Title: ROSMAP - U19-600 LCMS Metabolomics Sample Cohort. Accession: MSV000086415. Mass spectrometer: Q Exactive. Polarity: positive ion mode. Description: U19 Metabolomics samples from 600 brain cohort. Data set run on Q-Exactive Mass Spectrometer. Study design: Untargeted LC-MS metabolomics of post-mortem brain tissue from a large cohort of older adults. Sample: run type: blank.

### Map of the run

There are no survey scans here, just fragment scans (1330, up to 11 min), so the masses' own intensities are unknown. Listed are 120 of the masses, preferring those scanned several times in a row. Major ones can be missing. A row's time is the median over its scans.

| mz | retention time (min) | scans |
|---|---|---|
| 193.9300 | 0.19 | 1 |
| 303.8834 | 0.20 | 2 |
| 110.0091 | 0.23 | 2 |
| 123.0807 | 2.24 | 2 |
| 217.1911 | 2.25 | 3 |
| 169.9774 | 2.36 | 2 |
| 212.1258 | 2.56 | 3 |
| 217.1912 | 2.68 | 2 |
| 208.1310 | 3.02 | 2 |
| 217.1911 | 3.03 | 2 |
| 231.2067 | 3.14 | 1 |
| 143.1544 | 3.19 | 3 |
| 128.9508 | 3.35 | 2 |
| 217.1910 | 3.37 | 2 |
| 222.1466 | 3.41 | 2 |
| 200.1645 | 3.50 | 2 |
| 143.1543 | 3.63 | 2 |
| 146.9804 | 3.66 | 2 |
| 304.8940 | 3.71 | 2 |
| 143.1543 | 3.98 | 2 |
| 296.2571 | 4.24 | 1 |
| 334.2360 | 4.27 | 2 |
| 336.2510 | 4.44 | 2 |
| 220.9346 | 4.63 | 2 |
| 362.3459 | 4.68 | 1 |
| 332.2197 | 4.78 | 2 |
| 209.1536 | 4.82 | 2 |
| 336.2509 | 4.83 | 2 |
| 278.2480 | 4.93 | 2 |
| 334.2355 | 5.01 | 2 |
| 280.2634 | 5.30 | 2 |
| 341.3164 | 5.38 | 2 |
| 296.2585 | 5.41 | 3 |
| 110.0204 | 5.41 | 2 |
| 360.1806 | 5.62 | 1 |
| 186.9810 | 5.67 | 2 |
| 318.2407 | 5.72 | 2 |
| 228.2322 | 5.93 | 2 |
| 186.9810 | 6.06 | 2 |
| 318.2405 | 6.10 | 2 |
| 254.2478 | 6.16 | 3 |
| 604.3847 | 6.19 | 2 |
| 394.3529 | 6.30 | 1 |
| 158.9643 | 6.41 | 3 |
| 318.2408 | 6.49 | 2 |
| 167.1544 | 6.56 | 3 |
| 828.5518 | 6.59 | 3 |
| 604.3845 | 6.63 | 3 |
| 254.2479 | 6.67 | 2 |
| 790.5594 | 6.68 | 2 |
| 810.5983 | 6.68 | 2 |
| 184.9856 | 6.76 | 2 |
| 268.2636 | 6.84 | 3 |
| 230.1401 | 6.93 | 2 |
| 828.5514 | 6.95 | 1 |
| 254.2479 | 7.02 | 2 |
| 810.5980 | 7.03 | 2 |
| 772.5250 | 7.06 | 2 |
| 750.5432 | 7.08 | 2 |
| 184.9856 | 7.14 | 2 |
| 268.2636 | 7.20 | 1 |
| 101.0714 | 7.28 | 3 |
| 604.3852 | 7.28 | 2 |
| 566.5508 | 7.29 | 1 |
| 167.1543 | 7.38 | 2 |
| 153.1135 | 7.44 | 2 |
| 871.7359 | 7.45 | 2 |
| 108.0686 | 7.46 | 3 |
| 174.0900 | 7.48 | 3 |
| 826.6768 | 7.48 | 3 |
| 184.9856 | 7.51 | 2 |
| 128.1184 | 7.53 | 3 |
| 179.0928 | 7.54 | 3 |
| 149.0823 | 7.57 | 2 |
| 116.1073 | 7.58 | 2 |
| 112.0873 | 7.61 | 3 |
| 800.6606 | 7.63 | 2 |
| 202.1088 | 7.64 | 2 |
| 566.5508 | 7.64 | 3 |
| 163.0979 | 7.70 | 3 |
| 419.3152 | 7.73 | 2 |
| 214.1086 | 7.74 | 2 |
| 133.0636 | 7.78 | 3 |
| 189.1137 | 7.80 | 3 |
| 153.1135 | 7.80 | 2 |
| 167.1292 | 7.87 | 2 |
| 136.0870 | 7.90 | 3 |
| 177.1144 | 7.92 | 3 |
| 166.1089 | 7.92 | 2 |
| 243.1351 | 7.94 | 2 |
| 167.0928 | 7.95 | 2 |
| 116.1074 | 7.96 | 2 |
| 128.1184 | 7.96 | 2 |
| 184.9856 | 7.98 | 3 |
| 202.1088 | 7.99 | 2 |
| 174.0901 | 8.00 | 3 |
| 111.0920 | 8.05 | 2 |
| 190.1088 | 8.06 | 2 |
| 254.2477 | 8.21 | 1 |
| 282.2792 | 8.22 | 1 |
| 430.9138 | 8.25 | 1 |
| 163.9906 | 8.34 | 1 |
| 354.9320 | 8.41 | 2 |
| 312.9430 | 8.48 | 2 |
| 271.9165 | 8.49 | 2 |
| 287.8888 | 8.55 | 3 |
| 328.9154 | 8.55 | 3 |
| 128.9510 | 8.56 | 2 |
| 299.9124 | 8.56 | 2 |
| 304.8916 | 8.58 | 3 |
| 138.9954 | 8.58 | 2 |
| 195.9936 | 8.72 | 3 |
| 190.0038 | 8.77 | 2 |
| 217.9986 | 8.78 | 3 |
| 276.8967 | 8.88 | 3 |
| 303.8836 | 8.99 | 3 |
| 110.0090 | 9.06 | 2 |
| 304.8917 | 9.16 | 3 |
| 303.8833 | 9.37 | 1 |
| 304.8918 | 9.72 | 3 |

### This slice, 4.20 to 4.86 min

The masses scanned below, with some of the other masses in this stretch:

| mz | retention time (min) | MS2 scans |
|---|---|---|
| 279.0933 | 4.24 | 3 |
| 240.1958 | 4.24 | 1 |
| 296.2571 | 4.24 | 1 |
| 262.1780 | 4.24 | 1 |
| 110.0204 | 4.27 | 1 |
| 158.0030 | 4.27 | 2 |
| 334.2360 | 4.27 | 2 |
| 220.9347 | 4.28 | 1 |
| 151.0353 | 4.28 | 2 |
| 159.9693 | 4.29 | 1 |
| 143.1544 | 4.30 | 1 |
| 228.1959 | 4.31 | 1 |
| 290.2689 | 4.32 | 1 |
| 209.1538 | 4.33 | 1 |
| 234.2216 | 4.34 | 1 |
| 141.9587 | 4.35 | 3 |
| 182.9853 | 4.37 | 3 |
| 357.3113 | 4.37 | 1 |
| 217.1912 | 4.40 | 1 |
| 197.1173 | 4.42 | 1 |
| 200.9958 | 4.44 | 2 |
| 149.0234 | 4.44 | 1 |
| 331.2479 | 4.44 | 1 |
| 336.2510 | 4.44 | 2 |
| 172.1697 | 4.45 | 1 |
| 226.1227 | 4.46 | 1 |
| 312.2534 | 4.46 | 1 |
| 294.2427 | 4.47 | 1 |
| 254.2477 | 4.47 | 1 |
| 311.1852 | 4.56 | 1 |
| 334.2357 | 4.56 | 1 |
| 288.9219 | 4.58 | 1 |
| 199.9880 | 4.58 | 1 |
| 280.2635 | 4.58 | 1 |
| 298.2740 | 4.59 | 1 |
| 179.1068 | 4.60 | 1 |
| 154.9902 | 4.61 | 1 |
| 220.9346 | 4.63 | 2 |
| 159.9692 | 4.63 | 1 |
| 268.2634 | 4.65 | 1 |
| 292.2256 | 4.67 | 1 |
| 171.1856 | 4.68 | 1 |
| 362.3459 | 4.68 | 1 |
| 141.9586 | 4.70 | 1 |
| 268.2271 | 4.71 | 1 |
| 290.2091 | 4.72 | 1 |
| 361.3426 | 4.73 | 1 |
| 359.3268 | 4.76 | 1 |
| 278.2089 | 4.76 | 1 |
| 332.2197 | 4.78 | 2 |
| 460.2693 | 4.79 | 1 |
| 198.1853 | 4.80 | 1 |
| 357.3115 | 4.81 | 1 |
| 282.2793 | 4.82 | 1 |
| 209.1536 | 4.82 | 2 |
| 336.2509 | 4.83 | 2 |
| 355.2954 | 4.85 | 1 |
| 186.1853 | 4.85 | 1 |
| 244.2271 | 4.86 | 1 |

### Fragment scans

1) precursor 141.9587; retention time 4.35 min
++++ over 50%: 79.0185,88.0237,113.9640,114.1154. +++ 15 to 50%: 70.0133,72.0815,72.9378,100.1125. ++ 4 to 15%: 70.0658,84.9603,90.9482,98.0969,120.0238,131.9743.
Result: Likely iron adduct ion: FeC3H4NO2+. This scan alone may not settle the call.

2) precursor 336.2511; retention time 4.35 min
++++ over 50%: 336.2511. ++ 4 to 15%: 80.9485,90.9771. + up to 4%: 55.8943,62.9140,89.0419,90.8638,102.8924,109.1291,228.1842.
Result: Ion formula C18H35NNaO3+; adduct and structure open. This scan alone may not settle the call.

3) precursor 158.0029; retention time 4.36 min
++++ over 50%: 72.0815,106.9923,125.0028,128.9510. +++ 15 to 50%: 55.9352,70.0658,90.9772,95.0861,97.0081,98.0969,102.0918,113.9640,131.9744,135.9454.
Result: No confident formula. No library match.

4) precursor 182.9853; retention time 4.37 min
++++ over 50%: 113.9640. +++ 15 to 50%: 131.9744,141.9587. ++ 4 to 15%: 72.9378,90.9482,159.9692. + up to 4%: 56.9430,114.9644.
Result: Likely inorganic or metal-containing ion.

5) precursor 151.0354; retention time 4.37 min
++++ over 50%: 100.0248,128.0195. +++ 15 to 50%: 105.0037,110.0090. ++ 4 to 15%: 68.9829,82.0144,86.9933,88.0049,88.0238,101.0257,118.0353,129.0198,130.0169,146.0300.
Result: Likely magnesium adduct ion: MgC5H7N2O2+.

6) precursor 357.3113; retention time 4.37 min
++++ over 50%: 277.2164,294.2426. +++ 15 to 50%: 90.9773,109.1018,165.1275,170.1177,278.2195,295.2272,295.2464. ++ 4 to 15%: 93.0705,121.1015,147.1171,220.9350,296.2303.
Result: Best ion formula, uncertain: C20H41N2O3+. This ion alone may not settle the call. Much of the strong signal is not assigned to this ion.

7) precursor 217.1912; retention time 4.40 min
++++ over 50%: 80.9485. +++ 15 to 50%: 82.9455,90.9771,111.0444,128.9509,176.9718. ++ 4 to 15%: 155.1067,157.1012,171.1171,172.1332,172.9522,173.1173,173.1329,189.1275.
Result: Best ion formula, uncertain: C11H25N2O2+. This ion alone may not settle the call. Much of the strong signal is not assigned to this ion.

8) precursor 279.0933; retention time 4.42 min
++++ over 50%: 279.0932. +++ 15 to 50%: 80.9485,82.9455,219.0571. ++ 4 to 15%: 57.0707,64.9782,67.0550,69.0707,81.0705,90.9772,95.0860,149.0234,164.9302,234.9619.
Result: Ion formula C18H16OP+; adduct and structure open. Much of the strong signal is not assigned to this ion.

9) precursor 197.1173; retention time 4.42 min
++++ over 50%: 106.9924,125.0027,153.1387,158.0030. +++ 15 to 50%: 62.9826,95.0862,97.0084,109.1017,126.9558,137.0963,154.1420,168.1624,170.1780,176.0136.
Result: Best ion formula, uncertain: C11H17O3+. This ion alone may not settle the call. Much of the strong signal is not assigned to this ion.

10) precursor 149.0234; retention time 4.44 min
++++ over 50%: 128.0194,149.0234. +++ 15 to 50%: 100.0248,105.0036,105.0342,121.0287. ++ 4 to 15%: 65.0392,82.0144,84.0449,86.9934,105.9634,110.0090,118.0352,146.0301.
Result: Ion formula C8H5O3+; adduct and structure open. Much of the strong signal is not assigned to this ion.

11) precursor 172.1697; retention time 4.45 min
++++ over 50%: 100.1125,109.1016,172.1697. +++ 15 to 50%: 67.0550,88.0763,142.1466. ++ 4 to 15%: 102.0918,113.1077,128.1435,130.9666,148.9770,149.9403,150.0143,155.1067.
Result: C10H22NO+; most likely C10H21NO as [M+H]+. No structure assigned.
Assigned peaks:
67.0550 C5H7+
88.0763 C4H10NO+ loss of C6H12
100.1125 C6H14N+ loss of C4H8O
102.0918 C5H12NO+ loss of C5H10
109.1016 C8H13+
128.1435 C8H18N+ loss of C2H4O
172.1697 precursor

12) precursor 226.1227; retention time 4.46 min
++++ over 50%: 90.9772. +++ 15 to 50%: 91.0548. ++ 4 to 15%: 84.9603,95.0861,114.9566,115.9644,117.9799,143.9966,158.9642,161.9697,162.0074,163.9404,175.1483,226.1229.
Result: Best ion formula, uncertain: C15H16NO+. Much of the strong signal is not assigned to this ion.

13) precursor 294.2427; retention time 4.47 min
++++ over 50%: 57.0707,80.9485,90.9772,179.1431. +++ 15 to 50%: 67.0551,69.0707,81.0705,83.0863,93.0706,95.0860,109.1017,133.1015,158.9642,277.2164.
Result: Ion formula C18H32NO2+; adduct and structure open. This scan alone may not settle the call.
Assigned peaks:
57.0707 C4H9+
67.0551 C5H7+
69.0707 C5H9+
81.0705 C6H9+
83.0863 C6H11+
93.0706 C7H9+
95.0860 C7H11+ loss of C11H21NO2
109.1017 C8H13+ loss of C10H19NO2
133.1015 C10H13+ loss of C8H19NO2
179.1431 C12H19O+ loss of C6H13NO
277.2164 C18H29O2+ loss of NH3

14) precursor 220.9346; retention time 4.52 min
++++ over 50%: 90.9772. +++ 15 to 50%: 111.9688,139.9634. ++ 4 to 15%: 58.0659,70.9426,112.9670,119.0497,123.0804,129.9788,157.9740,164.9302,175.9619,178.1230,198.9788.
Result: Likely inorganic or metal-containing ion.

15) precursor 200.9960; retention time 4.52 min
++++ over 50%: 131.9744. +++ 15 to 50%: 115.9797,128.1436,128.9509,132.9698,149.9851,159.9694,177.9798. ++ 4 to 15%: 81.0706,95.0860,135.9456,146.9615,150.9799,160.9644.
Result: Likely inorganic or metal-containing ion.

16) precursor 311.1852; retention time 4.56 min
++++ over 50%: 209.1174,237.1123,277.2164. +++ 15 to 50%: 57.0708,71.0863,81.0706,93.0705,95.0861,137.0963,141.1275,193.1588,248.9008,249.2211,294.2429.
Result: C17H27O5+; most likely C17H26O5 as [M+H]+. No structure assigned.
Assigned peaks:
57.0708 C4H9+
71.0863 C5H11+
81.0706 C6H9+
93.0705 C7H9+
95.0861 C7H11+
137.0963 C9H13O+ loss of C8H14O4
141.1275 C9H17O+ loss of C8H10O4
193.1588 C13H21O+ loss of C4H6O4
209.1174 C12H17O3+ loss of C5H10O2
237.1123 C13H17O4+ loss of C4H10O

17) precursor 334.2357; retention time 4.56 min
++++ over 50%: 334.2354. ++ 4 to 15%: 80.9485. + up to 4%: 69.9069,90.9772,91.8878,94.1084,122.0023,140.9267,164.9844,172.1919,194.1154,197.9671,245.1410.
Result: Best ion formula, uncertain: C18H33NNaO3+. This scan alone may not settle the call.

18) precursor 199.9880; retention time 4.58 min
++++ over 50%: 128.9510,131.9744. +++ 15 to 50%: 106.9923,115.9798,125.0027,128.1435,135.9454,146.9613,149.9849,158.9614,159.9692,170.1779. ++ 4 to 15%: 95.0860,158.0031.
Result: Likely inorganic or metal-containing ion.

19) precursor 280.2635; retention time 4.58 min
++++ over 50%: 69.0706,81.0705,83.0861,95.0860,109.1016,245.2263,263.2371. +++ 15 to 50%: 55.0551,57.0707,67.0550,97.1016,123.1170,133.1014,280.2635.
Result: A weak lead: FA 18:2 amide, C18H33NO, [M+H]+.
Assigned peaks:
55.0551 C4H7+
57.0707 C4H9+
67.0550 C5H7+
69.0706 C5H9+
81.0705 C6H9+ loss of C12H25NO
83.0861 C6H11+ loss of C12H23NO
95.0860 C7H11+ loss of C11H23NO
97.1016 C7H13+ loss of C11H21NO
109.1016 C8H13+ loss of C10H21NO
123.1170 C9H15+ loss of C9H19NO
133.1014 C10H13+
245.2263 C18H29+ loss of H2O + NH3
263.2371 C18H31O+ loss of NH3
280.2635 precursor

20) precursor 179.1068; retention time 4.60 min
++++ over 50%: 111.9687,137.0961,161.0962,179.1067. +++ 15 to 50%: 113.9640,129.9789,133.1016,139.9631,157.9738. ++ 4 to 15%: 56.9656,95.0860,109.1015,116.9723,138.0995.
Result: C11H15O2+; most likely C11H14O2 as [M+H]+. No structure assigned.

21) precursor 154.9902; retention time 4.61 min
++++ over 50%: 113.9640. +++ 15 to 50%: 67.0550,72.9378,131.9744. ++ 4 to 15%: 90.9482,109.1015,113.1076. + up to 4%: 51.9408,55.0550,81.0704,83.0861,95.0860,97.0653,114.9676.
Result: Likely iron adduct ion: FeC4H7N2O+.

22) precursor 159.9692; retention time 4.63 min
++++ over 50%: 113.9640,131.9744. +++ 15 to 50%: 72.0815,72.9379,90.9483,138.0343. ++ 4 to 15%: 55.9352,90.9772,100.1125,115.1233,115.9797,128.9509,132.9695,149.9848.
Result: Likely inorganic or metal-containing ion.

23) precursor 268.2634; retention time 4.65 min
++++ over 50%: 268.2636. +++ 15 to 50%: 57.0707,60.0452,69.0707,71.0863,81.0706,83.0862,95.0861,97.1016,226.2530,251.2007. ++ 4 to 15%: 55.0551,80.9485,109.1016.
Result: C17H34NO+; most likely C17H33NO as [M+H]+. No structure assigned.
Assigned peaks:
55.0551 C4H7+
57.0707 C4H9+
60.0452 C2H6NO+
69.0707 C5H9+ loss of C12H25NO
71.0863 C5H11+ loss of C12H23NO
81.0706 C6H9+ loss of C11H25NO
83.0862 C6H11+ loss of C11H23NO
95.0861 C7H11+ loss of C10H23NO
97.1016 C7H13+ loss of C10H21NO
109.1016 C8H13+ loss of C9H21NO
226.2530 C15H32N+ loss of C2H2O
268.2636 precursor

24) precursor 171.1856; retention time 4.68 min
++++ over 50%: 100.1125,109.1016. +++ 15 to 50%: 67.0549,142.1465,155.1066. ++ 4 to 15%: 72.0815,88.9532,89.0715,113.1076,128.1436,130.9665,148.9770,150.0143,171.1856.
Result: C10H23N2+; most likely C10H22N2 as [M+H]+. No structure assigned.
Assigned peaks:
67.0549 C5H7+
72.0815 C4H10N+ loss of C6H13N
100.1125 C6H14N+ loss of C4H9N
113.1076 C6H13N2+ loss of C4H10
128.1436 C8H18N+ loss of C2H5N
171.1856 precursor

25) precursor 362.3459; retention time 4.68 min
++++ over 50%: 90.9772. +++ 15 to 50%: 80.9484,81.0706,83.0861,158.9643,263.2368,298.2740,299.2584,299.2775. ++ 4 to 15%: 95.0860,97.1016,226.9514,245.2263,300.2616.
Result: No confident formula. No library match.

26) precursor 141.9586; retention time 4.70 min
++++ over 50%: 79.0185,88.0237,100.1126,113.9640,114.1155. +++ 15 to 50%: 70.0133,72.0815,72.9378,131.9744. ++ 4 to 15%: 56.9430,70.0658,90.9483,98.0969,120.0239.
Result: Likely iron adduct ion: FeC3H4NO2+. This scan alone may not settle the call.

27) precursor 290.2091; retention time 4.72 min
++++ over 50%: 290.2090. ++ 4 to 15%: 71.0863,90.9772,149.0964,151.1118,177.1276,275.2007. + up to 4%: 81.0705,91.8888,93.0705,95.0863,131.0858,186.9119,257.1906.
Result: Best ion formula, uncertain: C16H29NNaO2+. This scan alone may not settle the call.

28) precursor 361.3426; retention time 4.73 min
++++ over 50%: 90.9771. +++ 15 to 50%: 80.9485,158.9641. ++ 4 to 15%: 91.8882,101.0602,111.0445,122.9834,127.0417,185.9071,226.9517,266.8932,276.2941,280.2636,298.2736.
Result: No confident formula. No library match.

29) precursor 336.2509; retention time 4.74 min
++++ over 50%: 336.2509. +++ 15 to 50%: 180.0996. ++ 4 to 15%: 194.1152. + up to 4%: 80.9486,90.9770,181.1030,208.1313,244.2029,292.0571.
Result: Best ion formula, uncertain: C18H35NNaO3+. This scan alone may not settle the call.
Structure candidates for C18H35NO3 [M+Na]+, most likely first:
N-palmitoylglycine, CCCCCCCCCCCCCCCC(=O)NCC(=O)O, p=0.33
9-(nonanoylamino)nonanoic Acid, CCCCCCCCC(=O)NCCCCCCCCC(=O)O, p=0.04
something else, p=0.63
Assigned peaks:
180.0996 C8H15NNaO2+ loss of C10H20O
194.1152 C9H17NNaO2+ loss of C9H18O
336.2509 precursor

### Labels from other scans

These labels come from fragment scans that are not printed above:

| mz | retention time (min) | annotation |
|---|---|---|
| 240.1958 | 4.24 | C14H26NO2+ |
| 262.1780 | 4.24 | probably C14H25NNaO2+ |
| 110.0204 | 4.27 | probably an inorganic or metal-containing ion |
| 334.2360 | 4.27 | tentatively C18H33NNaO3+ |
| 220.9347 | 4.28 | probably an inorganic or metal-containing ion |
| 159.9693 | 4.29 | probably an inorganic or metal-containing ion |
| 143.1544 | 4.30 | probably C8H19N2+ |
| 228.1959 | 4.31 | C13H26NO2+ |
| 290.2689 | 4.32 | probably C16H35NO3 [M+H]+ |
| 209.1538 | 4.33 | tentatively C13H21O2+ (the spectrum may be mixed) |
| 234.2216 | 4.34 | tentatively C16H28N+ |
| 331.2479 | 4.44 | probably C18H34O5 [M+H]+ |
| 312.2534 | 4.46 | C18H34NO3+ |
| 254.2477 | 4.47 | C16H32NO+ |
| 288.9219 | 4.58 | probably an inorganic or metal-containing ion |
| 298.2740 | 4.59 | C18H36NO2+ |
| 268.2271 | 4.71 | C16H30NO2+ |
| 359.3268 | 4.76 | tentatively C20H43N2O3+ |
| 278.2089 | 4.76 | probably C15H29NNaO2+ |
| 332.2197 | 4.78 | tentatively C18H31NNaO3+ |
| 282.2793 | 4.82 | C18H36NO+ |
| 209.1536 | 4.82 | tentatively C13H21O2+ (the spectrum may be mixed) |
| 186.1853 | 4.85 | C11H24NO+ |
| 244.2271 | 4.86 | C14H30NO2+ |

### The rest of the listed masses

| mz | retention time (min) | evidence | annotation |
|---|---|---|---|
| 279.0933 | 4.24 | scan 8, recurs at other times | probably C18H16OP+ (the spectrum may be mixed) (perhaps background, or a peak's tail) |
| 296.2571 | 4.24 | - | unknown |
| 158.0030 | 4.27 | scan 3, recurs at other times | unknown (perhaps background, or a peak's tail) |
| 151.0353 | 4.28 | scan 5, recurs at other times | probably a magnesium adduct ion (perhaps background, or a peak's tail) |
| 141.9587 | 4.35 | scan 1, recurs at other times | probably an iron adduct ion (perhaps background, or a peak's tail) |
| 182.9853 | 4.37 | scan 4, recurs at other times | probably an inorganic or metal-containing ion (perhaps background, or a peak's tail) |
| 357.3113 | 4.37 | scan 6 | tentatively C20H41N2O3+ (the spectrum may be mixed) |
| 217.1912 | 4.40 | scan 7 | tentatively C11H25N2O2+ (the spectrum may be mixed) |
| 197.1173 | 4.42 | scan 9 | tentatively C11H17O3+ (the spectrum may be mixed) |
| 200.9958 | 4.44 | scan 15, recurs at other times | probably an inorganic or metal-containing ion (perhaps background, or a peak's tail) |
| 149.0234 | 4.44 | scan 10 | probably C8H5O3+ (the spectrum may be mixed) |
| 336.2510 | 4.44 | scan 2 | probably C18H35NNaO3+ |
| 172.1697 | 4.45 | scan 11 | probably C10H21NO [M+H]+ |
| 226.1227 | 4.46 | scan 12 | tentatively C15H16NO+ (the spectrum may be mixed) |
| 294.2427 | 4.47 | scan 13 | probably C18H32NO2+ |
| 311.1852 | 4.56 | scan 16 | probably C17H26O5 [M+H]+ |
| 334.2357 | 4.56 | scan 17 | tentatively C18H33NNaO3+ |
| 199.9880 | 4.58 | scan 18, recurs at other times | probably an inorganic or metal-containing ion (perhaps background, or a peak's tail) |
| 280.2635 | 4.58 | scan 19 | tentatively FA 18:2 amide, C18H33NO [M+H]+ |
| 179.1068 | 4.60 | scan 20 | probably C11H14O2 [M+H]+ |
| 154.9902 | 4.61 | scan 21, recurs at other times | probably an iron adduct ion (perhaps background, or a peak's tail) |
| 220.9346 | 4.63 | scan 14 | probably an inorganic or metal-containing ion |
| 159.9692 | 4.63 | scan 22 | probably an inorganic or metal-containing ion |
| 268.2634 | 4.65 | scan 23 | probably C17H33NO [M+H]+ |
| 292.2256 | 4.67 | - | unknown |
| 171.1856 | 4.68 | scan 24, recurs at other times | probably C10H22N2 [M+H]+ (perhaps background, or a peak's tail) |
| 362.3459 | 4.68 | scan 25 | unknown |
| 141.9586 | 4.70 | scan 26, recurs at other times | probably an iron adduct ion (perhaps background, or a peak's tail) |
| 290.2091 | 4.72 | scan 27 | tentatively C16H29NNaO2+ |
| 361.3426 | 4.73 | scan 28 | unknown |
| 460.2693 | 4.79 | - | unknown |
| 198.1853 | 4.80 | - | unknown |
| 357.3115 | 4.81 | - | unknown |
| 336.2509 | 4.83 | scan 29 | tentatively C18H35NNaO3+ |
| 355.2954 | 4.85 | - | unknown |